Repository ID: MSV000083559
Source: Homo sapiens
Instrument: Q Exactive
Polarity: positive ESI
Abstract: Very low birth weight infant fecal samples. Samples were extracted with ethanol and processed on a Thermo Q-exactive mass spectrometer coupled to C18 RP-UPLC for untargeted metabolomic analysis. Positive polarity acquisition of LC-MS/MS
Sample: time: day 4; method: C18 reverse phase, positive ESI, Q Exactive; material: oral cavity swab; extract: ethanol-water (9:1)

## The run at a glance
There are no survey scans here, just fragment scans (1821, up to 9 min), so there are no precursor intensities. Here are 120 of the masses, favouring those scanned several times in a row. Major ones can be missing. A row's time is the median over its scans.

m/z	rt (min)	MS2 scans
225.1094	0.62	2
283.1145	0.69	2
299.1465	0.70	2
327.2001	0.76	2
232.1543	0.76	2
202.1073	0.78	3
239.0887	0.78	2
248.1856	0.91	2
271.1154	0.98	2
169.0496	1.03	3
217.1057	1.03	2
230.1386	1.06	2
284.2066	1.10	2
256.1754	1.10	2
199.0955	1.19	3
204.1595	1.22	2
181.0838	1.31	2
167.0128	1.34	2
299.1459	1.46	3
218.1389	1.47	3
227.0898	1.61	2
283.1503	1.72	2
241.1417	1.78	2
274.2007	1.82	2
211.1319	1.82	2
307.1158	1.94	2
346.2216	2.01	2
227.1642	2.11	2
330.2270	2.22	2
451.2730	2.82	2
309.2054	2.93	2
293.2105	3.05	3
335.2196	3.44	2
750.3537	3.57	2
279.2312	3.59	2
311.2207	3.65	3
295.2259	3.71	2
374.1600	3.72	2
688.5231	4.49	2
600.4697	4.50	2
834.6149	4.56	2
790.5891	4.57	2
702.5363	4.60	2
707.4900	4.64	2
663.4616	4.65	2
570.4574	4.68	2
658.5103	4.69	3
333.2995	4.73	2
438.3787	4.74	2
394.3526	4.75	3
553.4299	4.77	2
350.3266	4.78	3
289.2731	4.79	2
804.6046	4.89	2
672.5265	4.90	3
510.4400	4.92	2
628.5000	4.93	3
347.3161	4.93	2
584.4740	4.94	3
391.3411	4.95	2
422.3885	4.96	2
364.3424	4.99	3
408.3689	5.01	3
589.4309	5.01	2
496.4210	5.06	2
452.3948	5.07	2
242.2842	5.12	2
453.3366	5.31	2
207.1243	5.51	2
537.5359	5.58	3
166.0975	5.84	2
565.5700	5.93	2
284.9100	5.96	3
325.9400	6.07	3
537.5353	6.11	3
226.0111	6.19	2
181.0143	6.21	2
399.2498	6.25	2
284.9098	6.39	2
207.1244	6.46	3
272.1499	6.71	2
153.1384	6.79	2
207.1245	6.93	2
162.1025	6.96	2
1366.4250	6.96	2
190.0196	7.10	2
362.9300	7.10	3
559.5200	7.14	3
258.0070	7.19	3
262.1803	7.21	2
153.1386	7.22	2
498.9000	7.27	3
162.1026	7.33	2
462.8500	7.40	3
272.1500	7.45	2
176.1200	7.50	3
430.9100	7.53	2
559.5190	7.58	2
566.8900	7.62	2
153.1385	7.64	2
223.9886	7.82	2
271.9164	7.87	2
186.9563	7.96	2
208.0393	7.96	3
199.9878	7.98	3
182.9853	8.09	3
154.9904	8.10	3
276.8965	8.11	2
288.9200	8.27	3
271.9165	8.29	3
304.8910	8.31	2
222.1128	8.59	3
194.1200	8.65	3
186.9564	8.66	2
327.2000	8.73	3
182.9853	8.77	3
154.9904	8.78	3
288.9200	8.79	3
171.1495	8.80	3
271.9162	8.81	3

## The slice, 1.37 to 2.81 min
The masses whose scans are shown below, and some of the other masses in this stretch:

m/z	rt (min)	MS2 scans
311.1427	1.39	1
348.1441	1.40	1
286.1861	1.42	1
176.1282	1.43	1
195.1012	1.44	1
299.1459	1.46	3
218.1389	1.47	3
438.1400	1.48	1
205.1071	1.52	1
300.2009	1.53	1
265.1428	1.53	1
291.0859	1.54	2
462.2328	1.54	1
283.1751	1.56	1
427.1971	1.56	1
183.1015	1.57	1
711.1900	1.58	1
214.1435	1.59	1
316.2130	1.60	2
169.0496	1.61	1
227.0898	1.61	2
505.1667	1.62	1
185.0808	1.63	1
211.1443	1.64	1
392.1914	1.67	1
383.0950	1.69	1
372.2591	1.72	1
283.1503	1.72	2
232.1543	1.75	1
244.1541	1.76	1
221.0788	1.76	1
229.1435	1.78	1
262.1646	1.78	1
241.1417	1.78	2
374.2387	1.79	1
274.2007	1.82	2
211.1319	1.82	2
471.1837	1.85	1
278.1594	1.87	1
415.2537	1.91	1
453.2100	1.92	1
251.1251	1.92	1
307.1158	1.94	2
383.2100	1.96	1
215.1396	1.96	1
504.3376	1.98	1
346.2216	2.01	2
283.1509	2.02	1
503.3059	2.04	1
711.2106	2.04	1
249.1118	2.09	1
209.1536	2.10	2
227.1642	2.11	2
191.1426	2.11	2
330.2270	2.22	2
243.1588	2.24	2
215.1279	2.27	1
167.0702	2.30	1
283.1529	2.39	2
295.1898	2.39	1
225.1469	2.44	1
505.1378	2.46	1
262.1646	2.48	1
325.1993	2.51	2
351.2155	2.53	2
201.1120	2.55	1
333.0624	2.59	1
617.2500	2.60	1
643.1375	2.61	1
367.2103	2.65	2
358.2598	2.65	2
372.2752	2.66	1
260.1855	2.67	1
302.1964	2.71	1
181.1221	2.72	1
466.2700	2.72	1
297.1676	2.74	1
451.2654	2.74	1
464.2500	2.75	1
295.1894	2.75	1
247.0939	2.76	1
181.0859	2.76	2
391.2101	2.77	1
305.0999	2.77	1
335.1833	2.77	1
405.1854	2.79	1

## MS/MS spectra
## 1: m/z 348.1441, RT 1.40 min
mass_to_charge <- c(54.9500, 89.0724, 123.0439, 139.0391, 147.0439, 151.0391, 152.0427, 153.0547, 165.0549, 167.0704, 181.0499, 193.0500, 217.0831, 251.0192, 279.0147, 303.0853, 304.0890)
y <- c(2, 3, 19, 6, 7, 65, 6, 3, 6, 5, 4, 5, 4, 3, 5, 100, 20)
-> Ion formula C18H22NO6+; adduct and structure open. Estimated probability 0.98.
Peaks: 123.0439 = C7H7O2+; 139.0391 = C7H7O3+; 147.0439 = C9H7O2+; 151.0391 = C8H7O3+; 165.0549 = C9H9O3+; 167.0704 = C9H11O3+; 181.0499 = C9H9O4+; 193.0500 = C10H9O4+; 303.0853 = C16H15O6+ (loss of C2H7N)

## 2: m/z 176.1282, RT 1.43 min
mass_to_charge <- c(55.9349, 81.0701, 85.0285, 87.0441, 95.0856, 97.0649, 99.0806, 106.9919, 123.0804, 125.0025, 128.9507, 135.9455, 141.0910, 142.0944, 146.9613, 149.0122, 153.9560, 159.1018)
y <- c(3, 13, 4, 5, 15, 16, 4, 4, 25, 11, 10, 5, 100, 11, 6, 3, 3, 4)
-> Likely formula C8H14O3 ([M+NH4]+, ion C8H18NO3+). Estimated probability 0.95.
Candidates for C8H14O3 [M+NH4]+, with the chance of each: 5-ethyl-5-[(1R)-1-hydroxyethyl]oxolan-2-one, CCC1(C(C)O)CCC(=O)O1, p=5%; 4-ethyl-5-oxohexanoic acid, CCC(CCC(=O)O)C(C)=O, p=5%; 6-(1-hydroxyethyl)-5-methyloxan-2-one, CC(O)C1OC(=O)CCC1C, p=4%; something else, p=86%
Peaks: 81.0701 = C6H9+; 87.0441 = C4H7O2+ (loss of C4H11NO); 95.0856 = C7H11+; 97.0649 = C6H9O+; 123.0804 = C8H11O+ (loss of 2 H2O + NH3); 141.0910 = C8H13O2+ (loss of H2O + NH3)

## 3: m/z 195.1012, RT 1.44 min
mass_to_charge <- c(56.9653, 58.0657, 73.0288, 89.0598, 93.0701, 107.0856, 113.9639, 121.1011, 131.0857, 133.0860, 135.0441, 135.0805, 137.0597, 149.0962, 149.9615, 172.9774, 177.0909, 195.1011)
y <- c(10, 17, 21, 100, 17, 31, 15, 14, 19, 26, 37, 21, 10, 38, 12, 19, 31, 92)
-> Ion formula C11H15O3+; adduct and structure open. Estimated probability 1.00.
Peaks: 73.0288 = C3H5O2+; 93.0701 = C7H9+; 107.0856 = C8H11+ (loss of C3H4O3); 121.1011 = C9H13+ (loss of C2H2O3); 131.0857 = C10H11+ (loss of CH2O2 + H2O); 135.0441 = C8H7O2+ (loss of C3H8O); 135.0805 = C9H11O+ (loss of C2H4O2); 137.0597 = C8H9O2+ (loss of C3H6O); 149.0962 = C10H13O+ (loss of CH2O2); 177.0909 = C11H13O2+ (loss of H2O); 195.1011 = C11H15O3+ (precursor)

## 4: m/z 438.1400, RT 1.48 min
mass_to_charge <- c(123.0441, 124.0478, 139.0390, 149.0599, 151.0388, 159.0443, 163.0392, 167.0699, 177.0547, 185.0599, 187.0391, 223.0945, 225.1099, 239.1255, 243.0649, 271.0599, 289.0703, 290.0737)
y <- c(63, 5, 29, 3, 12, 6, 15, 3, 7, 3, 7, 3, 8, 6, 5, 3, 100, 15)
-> Likely formula C20H20O10 ([M+NH4]+, ion C20H24NO10+). Estimated probability 0.99. Likely class: Flavonoids.
Peaks: 123.0441 = C7H7O2+; 139.0390 = C7H7O3+; 151.0388 = C8H7O3+; 159.0443 = C10H7O2+; 163.0392 = C9H7O3+; 177.0547 = C10H9O3+; 187.0391 = C11H7O3+; 243.0649 = C14H11O4+; 289.0703 = C15H13O6+

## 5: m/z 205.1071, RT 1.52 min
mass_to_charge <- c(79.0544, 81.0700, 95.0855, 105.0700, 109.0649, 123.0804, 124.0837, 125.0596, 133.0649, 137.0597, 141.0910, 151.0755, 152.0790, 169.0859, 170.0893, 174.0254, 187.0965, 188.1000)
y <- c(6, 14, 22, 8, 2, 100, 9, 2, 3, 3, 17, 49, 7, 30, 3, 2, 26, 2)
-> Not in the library, but it fragments like Hydroxysebacic acid (O=C(O)CCCCCCC(O)CC(=O)O) offset by -14.0157 = -CH2. Likely C9H16O5, observed as [M+H]+. Treat the relationship as a lead only.
Peaks: 79.0544 = C6H7+; 81.0700 = C6H9+; 95.0855 = C7H11+; 105.0700 = C8H9+; 109.0649 = C7H9O+; 123.0804 = C8H11O+; 133.0649 = C9H9O+; 141.0910 = C8H13O2+ (loss of CH2O2 + H2O); 151.0755 = C9H11O2+ (loss of 3 H2O); 169.0859 = C9H13O3+ (loss of 2 H2O); 187.0965 = C9H15O4+ (loss of H2O)

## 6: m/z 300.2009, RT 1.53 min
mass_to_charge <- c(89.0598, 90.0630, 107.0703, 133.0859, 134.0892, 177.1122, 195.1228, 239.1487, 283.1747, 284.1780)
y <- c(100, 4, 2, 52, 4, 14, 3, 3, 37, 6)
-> C12H26O7, seen as [M+NH4]+; assigned to Hexaethylene glycol, OCCOCCOCCOCCOCCOCCO. Estimated probability 0.94.
Candidates for C12H26O7 [M+NH4]+, with the chance of each: Hexaethylene glycol, OCCOCCOCCOCCOCCOCCO, p=94%; something else, p=6%
Peaks: 89.0598 = C4H9O2+ (*CCOCCO); 133.0859 = C6H13O3+ (*CCOCCOCCO); 283.1747 = C12H27O7+ (loss of NH3)

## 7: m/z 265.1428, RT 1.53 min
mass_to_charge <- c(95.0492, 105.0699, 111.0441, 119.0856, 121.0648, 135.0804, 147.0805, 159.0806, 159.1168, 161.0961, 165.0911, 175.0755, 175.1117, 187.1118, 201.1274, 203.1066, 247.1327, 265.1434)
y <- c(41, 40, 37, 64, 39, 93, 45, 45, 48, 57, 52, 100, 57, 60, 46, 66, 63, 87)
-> Ion formula C15H21O4+; adduct and structure open. Estimated probability 1.00.
Peaks: 95.0492 = C6H7O+; 105.0699 = C8H9+; 111.0441 = C6H7O2+; 119.0856 = C9H11+; 121.0648 = C8H9O+; 135.0804 = C9H11O+; 147.0805 = C10H11O+; 159.0806 = C11H11O+; 159.1168 = C12H15+; 161.0961 = C11H13O+; 165.0911 = C10H13O2+; 175.0755 = C11H11O2+ (loss of C4H10O2); 175.1117 = C12H15O+ (loss of C3H6O3); 187.1118 = C13H15O+ (loss of C2H6O3); 201.1274 = C14H17O+ (loss of CH2O2 + H2O); 203.1066 = C13H15O2+ (loss of C2H6O2); 247.1327 = C15H19O3+ (loss of H2O); 265.1434 = C15H21O4+ (precursor)

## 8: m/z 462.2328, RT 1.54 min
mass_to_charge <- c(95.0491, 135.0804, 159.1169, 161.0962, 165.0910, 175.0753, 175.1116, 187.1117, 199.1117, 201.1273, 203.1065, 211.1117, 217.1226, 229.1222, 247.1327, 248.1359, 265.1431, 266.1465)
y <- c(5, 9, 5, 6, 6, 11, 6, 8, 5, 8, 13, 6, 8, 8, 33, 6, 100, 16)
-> Likely formula C21H32O10 ([M+NH4]+, ion C21H36NO10+). Estimated probability 0.99. Likely class: Prenol lipids.
Candidates for C21H32O10 [M+NH4]+, with the chance of each: dihydrophaseic acid 4-O-glucoside, CC(C=CC1(O)C2(C)COC1(C)CC(OC1OC(CO)C(O)C(O)C1O)C2)=CC(=O)O, p=28%; CC1C2(OC3OC(CO)C(O)C(O)C3O)CC34CC(=O)OC3(CC(O)C4C)C1(C)CO2, p=5%; something else, p=67%
Peaks: 95.0491 = C6H7O+; 135.0804 = C9H11O+; 159.1169 = C12H15+; 161.0962 = C11H13O+; 165.0910 = C10H13O2+; 175.0753 = C11H11O2+; 175.1116 = C12H15O+; 187.1117 = C13H15O+; 199.1117 = C14H15O+; 201.1273 = C14H17O+; 203.1065 = C13H15O2+; 211.1117 = C15H15O+; 217.1226 = C14H17O2+; 229.1222 = C15H17O2+; 247.1327 = C15H19O3+; 265.1431 = C15H21O4+

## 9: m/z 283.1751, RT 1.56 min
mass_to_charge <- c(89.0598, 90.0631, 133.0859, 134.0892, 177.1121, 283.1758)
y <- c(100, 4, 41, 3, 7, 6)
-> Appears at about the same time as scan 6, and the two masses fit one molecule, C12H26O7, as [M+NH4]+ there and [M+H]+ here. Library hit: Hexaethylene glycol; C12H26O7; [M+H]+; C(O)COCCOCCOCCOCCOCCO. Isomers are not excluded.
Peaks: 89.0598 = C4H9O2+ (*CCOCCO); 133.0859 = C6H13O3+ (*CCOCCOCCO); 177.1121 = C8H17O4+ (*CCOCCOCCOCCO); 283.1758 = C12H27O7+ (precursor)

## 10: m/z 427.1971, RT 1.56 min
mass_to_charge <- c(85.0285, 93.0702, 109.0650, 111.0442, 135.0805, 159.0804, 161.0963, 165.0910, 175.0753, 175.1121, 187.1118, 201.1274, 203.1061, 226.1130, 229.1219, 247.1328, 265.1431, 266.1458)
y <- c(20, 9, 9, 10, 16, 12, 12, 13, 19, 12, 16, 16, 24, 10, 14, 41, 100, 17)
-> Elutes with scan 8, and together they fit one molecule, C21H32O10, as [M+NH4]+ there and [M+H-H2O]+ here. That would make the ion C21H31O9+.
Peaks: 85.0285 = C4H5O2+; 93.0702 = C7H9+; 109.0650 = C7H9O+; 111.0442 = C6H7O2+; 135.0805 = C9H11O+; 159.0804 = C11H11O+; 161.0963 = C11H13O+; 165.0910 = C10H13O2+; 175.0753 = C11H11O2+; 175.1121 = C12H15O+; 187.1118 = C13H15O+; 201.1274 = C14H17O+; 203.1061 = C13H15O2+; 229.1219 = C15H17O2+; 247.1328 = C15H19O3+; 265.1431 = C15H21O4+

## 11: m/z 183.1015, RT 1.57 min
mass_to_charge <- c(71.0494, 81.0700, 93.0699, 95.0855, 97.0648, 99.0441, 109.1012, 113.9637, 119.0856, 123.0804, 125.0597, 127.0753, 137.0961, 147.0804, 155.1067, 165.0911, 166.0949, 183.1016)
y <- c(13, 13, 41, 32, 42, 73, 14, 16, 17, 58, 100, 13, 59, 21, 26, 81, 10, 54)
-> Ion formula C10H15O3+; adduct and structure open. Estimated probability 1.00.
Peaks: 71.0494 = C4H7O+; 81.0700 = C6H9+; 93.0699 = C7H9+ (loss of C3H6O3); 95.0855 = C7H11+ (loss of C3H4O3); 97.0648 = C6H9O+ (loss of C4H6O2); 99.0441 = C5H7O2+ (loss of C5H8O); 109.1012 = C8H13+ (loss of C2H2O3); 119.0856 = C9H11+ (loss of CH2O2 + H2O); 123.0804 = C8H11O+ (loss of C2H4O2); 125.0597 = C7H9O2+ (loss of C3H6O); 127.0753 = C7H11O2+ (loss of C3H4O); 137.0961 = C9H13O+ (loss of CH2O2); 147.0804 = C10H11O+ (loss of 2 H2O); 155.1067 = C9H15O2+ (loss of CO); 165.0911 = C10H13O2+ (loss of H2O); 183.1016 = C10H15O3+ (precursor)

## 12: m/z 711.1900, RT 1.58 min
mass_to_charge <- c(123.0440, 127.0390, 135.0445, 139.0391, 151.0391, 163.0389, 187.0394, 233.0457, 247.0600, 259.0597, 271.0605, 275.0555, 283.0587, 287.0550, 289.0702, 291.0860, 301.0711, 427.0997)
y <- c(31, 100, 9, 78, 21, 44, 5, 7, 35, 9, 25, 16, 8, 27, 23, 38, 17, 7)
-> Likely formula C35H34O16 ([M+H]+, ion C35H35O16+). Estimated probability 0.96.
Candidates for C35H34O16 [M+H]+, with the chance of each: Oc1cc(O)c2c(c1)OC(c1ccc(O)c(O)c1)C(OC1OCC(O)C(O)C1O)C2c1c(O)cc(O)c2c1OC(c1ccc(O)c(O)c1)C(O)C2 (in silico), p=16%; Oc1cc(O)c2c(c1)OC(c1ccc(O)c(O)c1)C(O)C2c1c(OC2OCC(O)C(O)C2O)cc(O)c2c1OC(c1ccc(O)c(O)c1)C(O)C2, p=6%; something else, p=78%
Peaks: 123.0440 = C7H7O2+; 127.0390 = C6H7O3+; 135.0445 = C8H7O2+; 139.0391 = C7H7O3+; 151.0391 = C8H7O3+; 163.0389 = C9H7O3+; 187.0394 = C11H7O3+; 247.0600 = C13H11O5+; 259.0597 = C14H11O5+; 271.0605 = C15H11O5+; 275.0555 = C14H11O6+; 287.0550 = C15H11O6+; 289.0702 = C15H13O6+; 291.0860 = C15H15O6+; 301.0711 = C16H13O6+

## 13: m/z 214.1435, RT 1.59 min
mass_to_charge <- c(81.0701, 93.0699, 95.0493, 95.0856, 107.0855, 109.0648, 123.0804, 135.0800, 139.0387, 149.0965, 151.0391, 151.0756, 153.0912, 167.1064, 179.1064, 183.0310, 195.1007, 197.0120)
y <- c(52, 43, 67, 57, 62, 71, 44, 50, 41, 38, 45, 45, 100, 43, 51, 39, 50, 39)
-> Ion formula C11H20NO3+; adduct and structure open. Estimated probability 1.00.
Peaks: 81.0701 = C6H9+; 93.0699 = C7H9+; 95.0493 = C6H7O+; 95.0856 = C7H11+; 107.0855 = C8H11+; 109.0648 = C7H9O+; 123.0804 = C8H11O+ (loss of C3H9NO2); 135.0800 = C9H11O+; 149.0965 = C10H13O+; 151.0756 = C9H11O2+; 153.0912 = C9H13O2+ (loss of C2H7NO); 167.1064 = C10H15O2+ (loss of CH5NO); 179.1064 = C11H15O2+ (loss of H2O + NH3)

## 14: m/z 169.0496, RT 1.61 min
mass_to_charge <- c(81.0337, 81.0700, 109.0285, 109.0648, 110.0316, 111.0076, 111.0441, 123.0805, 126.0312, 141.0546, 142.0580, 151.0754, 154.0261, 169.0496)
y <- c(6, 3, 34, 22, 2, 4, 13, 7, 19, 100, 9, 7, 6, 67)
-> Ion formula C8H9O4+; adduct and structure open. Estimated probability 1.00.
Peaks: 81.0337 = C5H5O+ (loss of C3H4O3); 109.0285 = C6H5O2+ (loss of C2H4O2); 111.0441 = C6H7O2+ (loss of C2H2O2); 126.0312 = C6H6O3+•; 141.0546 = C7H9O3+ (loss of CO); 169.0496 = C8H9O4+ (precursor)

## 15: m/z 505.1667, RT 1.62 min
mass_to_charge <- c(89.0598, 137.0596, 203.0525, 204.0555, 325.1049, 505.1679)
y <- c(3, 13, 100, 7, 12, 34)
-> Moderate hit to Hovetrichoside A, c1(C(OC2OC(CO)C(O)C(O)C2O)C(CO)c2ccc(O)c(OC)c2)ccc(O)c(OC)c1; C23H30O11 as [M+Na]+. The formula is firmer than the structure.
Peaks: 137.0596 = C8H9O2+; 203.0525 = C6H12NaO6+; 325.1049 = C17H18NaO5+; 505.1679 = C23H30NaO11+ (precursor)

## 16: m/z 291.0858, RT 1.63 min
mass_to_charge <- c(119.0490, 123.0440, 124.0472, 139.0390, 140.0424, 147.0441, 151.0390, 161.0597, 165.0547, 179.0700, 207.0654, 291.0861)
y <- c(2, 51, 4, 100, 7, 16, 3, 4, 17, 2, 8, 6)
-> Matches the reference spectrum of epicatechin. Formula C15H14O6, ion [M+H]+, structure Oc1cc(O)c2c(c1)OC(c1ccc(O)c(O)c1)C(O)C2. The spectrum does not separate it from 3`,4,4`,5,7-Pentahydroxyflavan (Oc1cc(O)c2c(c1)OC(c1ccc(O)c(O)c1)CC2O).
Peaks: 119.0490 = C8H7O+; 123.0440 = C7H7O2+; 139.0390 = C7H7O3+; 147.0441 = C9H7O2+; 151.0390 = C8H7O3+; 161.0597 = C10H9O2+; 165.0547 = C9H9O3+; 179.0700 = C10H11O3+; 207.0654 = C11H11O4+ (loss of C4H4O2); 291.0861 = C15H15O6+ (precursor)

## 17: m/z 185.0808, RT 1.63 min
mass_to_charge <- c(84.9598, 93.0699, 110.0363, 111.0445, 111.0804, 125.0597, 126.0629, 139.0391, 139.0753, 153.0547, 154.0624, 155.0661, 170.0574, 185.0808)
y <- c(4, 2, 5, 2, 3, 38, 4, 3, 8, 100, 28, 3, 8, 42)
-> [M+H]+, C9H12O4, COc1cc(O)cc(OC)c1OC, 3,4,5-Trimethoxyphenol [level 2].
Peaks: 111.0445 = C6H7O2+ (loss of C3H6O2); 125.0597 = C7H9O2+ (loss of C2H4O2); 139.0391 = C7H7O3+ (loss of C2H6O); 153.0547 = C8H9O3+ (loss of CH4O); 154.0624 = C8H10O3+•; 185.0808 = C9H13O4+ (precursor)

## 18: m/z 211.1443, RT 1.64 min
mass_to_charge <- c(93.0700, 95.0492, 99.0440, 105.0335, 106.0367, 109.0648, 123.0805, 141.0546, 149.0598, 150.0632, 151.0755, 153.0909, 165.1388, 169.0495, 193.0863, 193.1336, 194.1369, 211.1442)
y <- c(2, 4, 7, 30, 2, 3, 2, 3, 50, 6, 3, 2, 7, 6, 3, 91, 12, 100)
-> Likely formula C11H18N2O2 ([M+H]+, ion C11H19N2O2+). Estimated probability 0.93.
Candidates for C11H18N2O2 [M+H]+, with the chance of each: 8-(1H-imidazol-5-yl)octanoic acid, O=C(O)CCCCCCCc1cnc[nH]1, p=38%; something else, p=62%
Peaks: 95.0492 = C6H7O+; 99.0440 = C5H7O2+; 105.0335 = C7H5O+; 165.1388 = C10H17N2+ (loss of CH2O2); 193.1336 = C11H17N2O+ (loss of H2O); 211.1442 = C11H19N2O2+ (precursor)

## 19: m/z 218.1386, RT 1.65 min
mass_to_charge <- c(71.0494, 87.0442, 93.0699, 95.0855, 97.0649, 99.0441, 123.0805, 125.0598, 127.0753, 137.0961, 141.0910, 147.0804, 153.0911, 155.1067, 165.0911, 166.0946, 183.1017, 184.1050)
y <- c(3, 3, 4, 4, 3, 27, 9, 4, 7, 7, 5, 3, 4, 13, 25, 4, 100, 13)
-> Likely formula C10H16O4 ([M+NH4]+, ion C10H20NO4+). Estimated probability 0.99.
Candidates for C10H16O4 [M+NH4]+, with the chance of each: 6,9-dioxo-decanoic acid, CC(=O)CCC(=O)CCCCC(=O)O, p=18%; something else, p=82%
Peaks: 99.0441 = C5H7O2+; 123.0805 = C8H11O+; 127.0753 = C7H11O2+ (loss of C3H9NO2); 137.0961 = C9H13O+; 141.0910 = C8H13O2+ (loss of C2H7NO2); 155.1067 = C9H15O2+ (loss of CH5NO2); 165.0911 = C10H13O2+ (loss of 2 H2O + NH3); 183.1017 = C10H15O3+ (loss of H2O + NH3)

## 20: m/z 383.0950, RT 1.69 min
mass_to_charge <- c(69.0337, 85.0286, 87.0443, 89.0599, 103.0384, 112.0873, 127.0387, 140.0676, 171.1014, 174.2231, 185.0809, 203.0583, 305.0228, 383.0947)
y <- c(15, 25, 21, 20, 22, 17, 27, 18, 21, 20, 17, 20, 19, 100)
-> Likely formula C15H20O10 ([M+Na]+, ion C15H20NaO10+). Another ion of the same compound would help confirm this. Estimated probability 0.92.
Peaks: 69.0337 = C4H5O+; 85.0286 = C4H5O2+; 87.0443 = C4H7O2+; 89.0599 = C4H9O2+; 103.0384 = C4H7O3+; 127.0387 = C6H7O3+; 171.1014 = C9H15O3+; 185.0809 = C9H13O4+; 383.0947 = C15H20NaO10+ (precursor)

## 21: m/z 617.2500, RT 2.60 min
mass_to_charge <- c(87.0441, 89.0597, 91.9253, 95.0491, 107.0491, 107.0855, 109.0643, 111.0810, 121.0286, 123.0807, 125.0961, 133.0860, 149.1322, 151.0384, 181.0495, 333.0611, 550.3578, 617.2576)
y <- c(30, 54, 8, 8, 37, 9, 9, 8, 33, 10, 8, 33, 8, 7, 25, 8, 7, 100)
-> Low-mass fragments fit 149.1322 C11H17+, 133.0860 C6H13O3+, 125.0961 C8H13O+, 123.0807 C8H11O+, 111.0810 C7H11O+, 107.0855 C8H11+, 107.0491 C7H7O+, 95.0491 C6H7O+, 89.0597 C4H9O2+, 87.0441 C4H7O2+. Commonly read as 133.0860 (polyethylene glycol unit), 89.0597 (polyethylene glycol unit), though other structures fit.

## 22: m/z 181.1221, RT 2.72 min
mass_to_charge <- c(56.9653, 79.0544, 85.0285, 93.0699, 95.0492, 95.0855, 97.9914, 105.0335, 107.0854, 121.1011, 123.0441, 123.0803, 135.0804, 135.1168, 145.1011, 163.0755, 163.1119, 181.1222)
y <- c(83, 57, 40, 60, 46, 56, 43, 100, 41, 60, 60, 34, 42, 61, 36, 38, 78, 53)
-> Ion formula C11H17O2+; adduct and structure open. Estimated probability 1.00.
Peaks: 79.0544 = C6H7+; 85.0285 = C4H5O2+ (loss of C7H12); 93.0699 = C7H9+ (loss of C4H8O2); 95.0492 = C6H7O+ (loss of C5H10O); 95.0855 = C7H11+ (loss of C4H6O2); 107.0854 = C8H11+ (loss of C3H6O2); 121.1011 = C9H13+ (loss of C2H4O2); 123.0441 = C7H7O2+ (loss of C4H10); 123.0803 = C8H11O+ (loss of C3H6O); 135.0804 = C9H11O+ (loss of C2H6O); 135.1168 = C10H15+ (loss of CH2O2); 145.1011 = C11H13+ (loss of 2 H2O); 163.1119 = C11H15O+ (loss of H2O); 181.1222 = C11H17O2+ (precursor)

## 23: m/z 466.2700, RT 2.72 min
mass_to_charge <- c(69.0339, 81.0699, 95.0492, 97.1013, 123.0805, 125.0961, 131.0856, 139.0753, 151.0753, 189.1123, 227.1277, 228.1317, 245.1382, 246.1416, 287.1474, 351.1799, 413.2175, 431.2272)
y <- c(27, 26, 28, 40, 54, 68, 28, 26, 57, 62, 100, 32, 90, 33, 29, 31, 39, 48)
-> Low-mass fragments fit 131.0856 C10H11+, 125.0961 C8H13O+, 123.0805 C8H11O+, 97.1013 C7H13+, 95.0492 C6H7O+, 81.0699 C6H9+, 69.0339 C4H5O+.

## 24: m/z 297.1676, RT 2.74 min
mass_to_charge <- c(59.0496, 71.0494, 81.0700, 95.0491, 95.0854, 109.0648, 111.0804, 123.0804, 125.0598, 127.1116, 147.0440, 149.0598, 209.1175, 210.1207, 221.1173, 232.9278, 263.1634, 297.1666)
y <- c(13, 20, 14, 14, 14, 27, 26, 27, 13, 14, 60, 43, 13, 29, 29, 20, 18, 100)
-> Low-mass fragments fit 111.0804 C7H11O+, 95.0854 C7H11+, 95.0491 C6H7O+, 81.0700 C6H9+, 71.0494 C4H7O+, 59.0496 C3H7O+.

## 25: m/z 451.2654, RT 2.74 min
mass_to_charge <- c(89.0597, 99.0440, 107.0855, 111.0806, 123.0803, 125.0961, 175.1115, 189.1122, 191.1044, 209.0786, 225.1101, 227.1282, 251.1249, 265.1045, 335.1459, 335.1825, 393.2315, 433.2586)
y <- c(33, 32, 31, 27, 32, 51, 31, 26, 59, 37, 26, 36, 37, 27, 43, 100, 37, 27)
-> Low-mass fragments fit 125.0961 C8H13O+, 111.0806 C7H11O+, 107.0855 C8H11+, 99.0440 C5H7O2+, 89.0597 C4H9O2+. Commonly read as 89.0597 (polyethylene glycol unit), though other structures fit. Candidate ion formulas, none certain: C23H40NaO7+, score 0.29.

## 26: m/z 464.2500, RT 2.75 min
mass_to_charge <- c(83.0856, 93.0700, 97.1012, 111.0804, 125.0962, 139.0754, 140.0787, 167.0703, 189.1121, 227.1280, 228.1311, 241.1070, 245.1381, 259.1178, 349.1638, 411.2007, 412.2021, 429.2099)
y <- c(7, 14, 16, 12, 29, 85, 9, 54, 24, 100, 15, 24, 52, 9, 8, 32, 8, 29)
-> Tentative composition C21H38NO10+.
Peaks: 83.0856 = C6H11+; 93.0700 = C7H9+; 97.1012 = C7H13+; 111.0804 = C7H11O+; 125.0962 = C8H13O+; 139.0754 = C8H11O2+; 167.0703 = C9H11O3+; 189.1121 = C9H17O4+; 227.1280 = C12H19O4+; 241.1070 = C12H17O5+; 245.1381 = C12H21O5+; 259.1178 = C12H19O6+; 349.1638 = C19H25O6+; 411.2007 = C21H31O8+ (loss of 2 H2O + NH3)

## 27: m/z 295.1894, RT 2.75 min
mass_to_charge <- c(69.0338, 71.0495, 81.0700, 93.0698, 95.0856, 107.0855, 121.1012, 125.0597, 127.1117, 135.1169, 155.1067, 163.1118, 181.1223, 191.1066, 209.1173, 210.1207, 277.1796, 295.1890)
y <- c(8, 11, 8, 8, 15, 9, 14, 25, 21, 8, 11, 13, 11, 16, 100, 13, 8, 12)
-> Likely formula C17H26O4 ([M+H]+, ion C17H27O4+). Estimated probability 0.87.
Peaks: 69.0338 = C4H5O+; 71.0495 = C4H7O+; 81.0700 = C6H9+; 93.0698 = C7H9+; 95.0856 = C7H11+; 107.0855 = C8H11+; 121.1012 = C9H13+; 125.0597 = C7H9O2+; 127.1117 = C8H15O+; 135.1169 = C10H15+; 155.1067 = C9H15O2+; 163.1118 = C11H15O+; 181.1223 = C11H17O2+; 191.1066 = C12H15O2+; 209.1173 = C12H17O3+ (loss of C5H10O); 277.1796 = C17H25O3+ (loss of H2O); 295.1890 = C17H27O4+ (precursor)

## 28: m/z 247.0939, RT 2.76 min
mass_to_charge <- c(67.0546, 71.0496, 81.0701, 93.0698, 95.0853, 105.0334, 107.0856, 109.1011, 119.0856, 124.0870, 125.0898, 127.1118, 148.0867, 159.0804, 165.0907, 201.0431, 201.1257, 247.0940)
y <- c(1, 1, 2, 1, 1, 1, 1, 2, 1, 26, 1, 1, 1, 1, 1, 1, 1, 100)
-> Tentative composition C12H16NaO4+.

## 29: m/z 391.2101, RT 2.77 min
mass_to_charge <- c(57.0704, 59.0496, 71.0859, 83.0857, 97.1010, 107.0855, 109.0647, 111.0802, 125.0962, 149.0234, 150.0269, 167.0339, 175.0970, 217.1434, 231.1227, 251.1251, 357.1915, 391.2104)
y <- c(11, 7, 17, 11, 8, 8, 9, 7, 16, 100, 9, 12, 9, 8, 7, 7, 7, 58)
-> Tentative composition C20H32NaO6+. Estimated probability 0.67.
Peaks: 57.0704 = C4H9+; 59.0496 = C3H7O+; 71.0859 = C5H11+; 83.0857 = C6H11+; 97.1010 = C7H13+; 107.0855 = C8H11+; 109.0647 = C7H9O+; 111.0802 = C7H11O+; 125.0962 = C8H13O+; 149.0234 = C8H5O3+; 167.0339 = C8H7O4+; 175.0970 = C8H15O4+; 217.1434 = C11H21O4+; 231.1227 = C11H19O5+; 251.1251 = C12H20NaO4+; 391.2104 = C20H32NaO6+ (precursor)

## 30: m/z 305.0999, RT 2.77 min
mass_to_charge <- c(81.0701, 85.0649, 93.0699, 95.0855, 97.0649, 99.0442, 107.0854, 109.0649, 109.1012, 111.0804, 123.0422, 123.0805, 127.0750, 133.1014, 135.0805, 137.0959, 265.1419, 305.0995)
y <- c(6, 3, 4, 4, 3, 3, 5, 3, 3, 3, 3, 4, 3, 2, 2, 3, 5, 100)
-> Likely formula C14H18O6 ([M+Na]+, ion C14H18NaO6+). Estimated probability 0.81.
Candidates for C14H18O6 [M+Na]+, with the chance of each: diethyl 2,5-dioxobicyclo[2.2.2]octane-1,4-dicarboxylate, CCOC(=O)C12CCC(C(=O)OCC)(CC1=O)C(=O)C2, p=12%; something else, p=88%
Peaks: 81.0701 = C6H9+; 85.0649 = C5H9O+; 93.0699 = C7H9+; 95.0855 = C7H11+; 97.0649 = C6H9O+; 99.0442 = C5H7O2+; 107.0854 = C8H11+; 109.0649 = C7H9O+; 109.1012 = C8H13+; 111.0804 = C7H11O+; 123.0422 = C5H8NaO2+; 123.0805 = C8H11O+; 127.0750 = C7H11O2+; 133.1014 = C10H13+; 135.0805 = C9H11O+; 137.0959 = C9H13O+; 305.0995 = C14H18NaO6+ (precursor)

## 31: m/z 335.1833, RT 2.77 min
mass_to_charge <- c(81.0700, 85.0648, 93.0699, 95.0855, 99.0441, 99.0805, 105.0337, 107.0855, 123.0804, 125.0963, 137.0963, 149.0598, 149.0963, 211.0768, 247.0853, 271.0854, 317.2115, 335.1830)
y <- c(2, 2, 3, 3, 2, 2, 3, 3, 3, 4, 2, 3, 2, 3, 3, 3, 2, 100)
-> Likely formula C17H28O5 ([M+Na]+, ion C17H28NaO5+). Estimated probability 0.82.
Peaks: 81.0700 = C6H9+; 85.0648 = C5H9O+; 93.0699 = C7H9+; 95.0855 = C7H11+; 99.0441 = C5H7O2+; 99.0805 = C6H11O+; 105.0337 = C7H5O+; 107.0855 = C8H11+; 123.0804 = C8H11O+; 125.0963 = C8H13O+; 137.0963 = C9H13O+; 149.0598 = C9H9O2+; 149.0963 = C10H13O+; 335.1830 = C17H28NaO5+ (precursor)

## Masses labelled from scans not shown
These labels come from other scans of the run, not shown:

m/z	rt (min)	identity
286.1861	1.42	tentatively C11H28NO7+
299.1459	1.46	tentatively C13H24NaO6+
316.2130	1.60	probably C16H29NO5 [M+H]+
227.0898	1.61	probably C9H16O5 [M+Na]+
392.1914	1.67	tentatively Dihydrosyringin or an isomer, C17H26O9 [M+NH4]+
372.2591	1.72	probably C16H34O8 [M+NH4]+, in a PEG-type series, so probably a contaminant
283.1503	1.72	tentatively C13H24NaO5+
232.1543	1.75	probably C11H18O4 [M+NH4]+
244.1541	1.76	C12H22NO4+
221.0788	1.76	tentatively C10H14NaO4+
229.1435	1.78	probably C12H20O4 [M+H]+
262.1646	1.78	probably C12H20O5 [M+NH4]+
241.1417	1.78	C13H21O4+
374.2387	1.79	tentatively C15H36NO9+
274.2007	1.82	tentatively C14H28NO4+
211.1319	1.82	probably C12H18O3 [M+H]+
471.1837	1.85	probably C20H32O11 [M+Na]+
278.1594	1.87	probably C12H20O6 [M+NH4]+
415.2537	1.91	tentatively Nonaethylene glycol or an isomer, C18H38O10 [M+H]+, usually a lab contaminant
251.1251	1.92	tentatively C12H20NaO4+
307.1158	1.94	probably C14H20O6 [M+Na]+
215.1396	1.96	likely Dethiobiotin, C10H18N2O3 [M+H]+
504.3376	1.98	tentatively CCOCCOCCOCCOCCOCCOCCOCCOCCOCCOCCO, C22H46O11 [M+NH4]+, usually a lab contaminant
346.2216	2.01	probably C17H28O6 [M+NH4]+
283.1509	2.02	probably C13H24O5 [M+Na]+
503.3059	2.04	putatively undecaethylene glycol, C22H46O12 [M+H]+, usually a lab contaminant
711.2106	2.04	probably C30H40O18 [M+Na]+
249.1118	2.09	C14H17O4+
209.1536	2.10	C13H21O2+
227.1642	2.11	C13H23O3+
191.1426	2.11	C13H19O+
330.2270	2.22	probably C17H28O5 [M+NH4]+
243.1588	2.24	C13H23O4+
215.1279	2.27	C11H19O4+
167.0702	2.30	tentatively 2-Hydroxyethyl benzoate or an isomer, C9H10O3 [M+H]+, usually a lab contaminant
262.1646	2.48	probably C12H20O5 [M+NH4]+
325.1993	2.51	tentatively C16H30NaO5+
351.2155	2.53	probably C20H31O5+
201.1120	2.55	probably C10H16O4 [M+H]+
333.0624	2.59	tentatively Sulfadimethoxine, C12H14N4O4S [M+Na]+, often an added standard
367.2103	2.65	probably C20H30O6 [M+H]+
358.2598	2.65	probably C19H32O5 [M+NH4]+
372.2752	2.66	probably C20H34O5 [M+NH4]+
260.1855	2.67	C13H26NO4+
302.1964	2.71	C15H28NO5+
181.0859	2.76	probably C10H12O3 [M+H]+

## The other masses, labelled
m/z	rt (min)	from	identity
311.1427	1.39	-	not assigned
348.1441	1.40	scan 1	C18H22NO6+
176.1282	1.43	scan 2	probably C8H14O3 [M+NH4]+
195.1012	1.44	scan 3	C11H15O3+
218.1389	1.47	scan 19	probably C10H16O4 [M+NH4]+
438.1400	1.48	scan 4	probably C20H20O10 [M+NH4]+
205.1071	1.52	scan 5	probably C9H16O5 [M+H]+
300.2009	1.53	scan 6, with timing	probably [M+NH4]+ of the molecule that gives 283.1751 (putatively Hexaethylene glycol), usually a lab contaminant
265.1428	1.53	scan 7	C15H21O4+
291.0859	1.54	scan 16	putatively epicatechin or an isomer, C15H14O6 [M+H]+
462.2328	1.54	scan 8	probably C21H32O10 [M+NH4]+
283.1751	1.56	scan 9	putatively Hexaethylene glycol, C12H26O7 [M+H]+, usually a lab contaminant
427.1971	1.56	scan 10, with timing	probably [M+H-H2O]+ of the molecule that gives 462.2328 (C21H32O10)
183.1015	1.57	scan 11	C10H15O3+
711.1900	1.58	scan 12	probably C35H34O16 [M+H]+
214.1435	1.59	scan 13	C11H20NO3+
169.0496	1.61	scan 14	C8H9O4+
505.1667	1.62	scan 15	tentatively Hovetrichoside A or an isomer, C23H30O11 [M+Na]+
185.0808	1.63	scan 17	putatively 3,4,5-Trimethoxyphenol, C9H12O4 [M+H]+
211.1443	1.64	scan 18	probably C11H18N2O2 [M+H]+
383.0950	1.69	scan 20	probably C15H20O10 [M+Na]+
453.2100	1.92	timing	probably [M+K]+ of the molecule that gives 415.2537 (tentatively Nonaethylene glycol or an isomer), usually a lab contaminant
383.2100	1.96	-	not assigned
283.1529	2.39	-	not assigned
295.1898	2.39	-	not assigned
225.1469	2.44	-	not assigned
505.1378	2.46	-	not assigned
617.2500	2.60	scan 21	not assigned
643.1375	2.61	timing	probably [2M+Na]+ of the molecule that gives 333.0624 (tentatively Sulfadimethoxine), often an added standard
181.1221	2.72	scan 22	C11H17O2+
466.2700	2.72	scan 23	not assigned
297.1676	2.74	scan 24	not assigned
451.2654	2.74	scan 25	not assigned
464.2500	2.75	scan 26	tentatively C21H38NO10+
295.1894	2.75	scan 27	probably C17H26O4 [M+H]+
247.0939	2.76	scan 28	tentatively C12H16NaO4+
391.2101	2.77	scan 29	tentatively C20H32NaO6+
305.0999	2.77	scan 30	probably C14H18O6 [M+Na]+
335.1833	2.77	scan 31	probably C17H28O5 [M+Na]+
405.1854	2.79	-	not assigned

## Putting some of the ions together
- At 1.54 min, 2 masses probably come from one molecule, C21H32O10: 462.2328 [M+NH4]+ and 427.1971 [M+H-H2O]+.
- At 1.56 min, 2 masses probably come from one molecule, putatively Hexaethylene glycol (C12H26O7), usually a lab contaminant: 283.1751 [M+H]+ and 300.2009 [M+NH4]+.
- At 1.91 min, 2 masses probably come from one molecule, tentatively Nonaethylene glycol or an isomer (C18H38O10), usually a lab contaminant: 415.2537 [M+H]+ and 453.2100 [M+K]+.
- At 2.59 min, 2 masses probably come from one molecule, tentatively Sulfadimethoxine (C12H14N4O4S), often an added standard: 333.0624 [M+Na]+ and 643.1375 [2M+Na]+.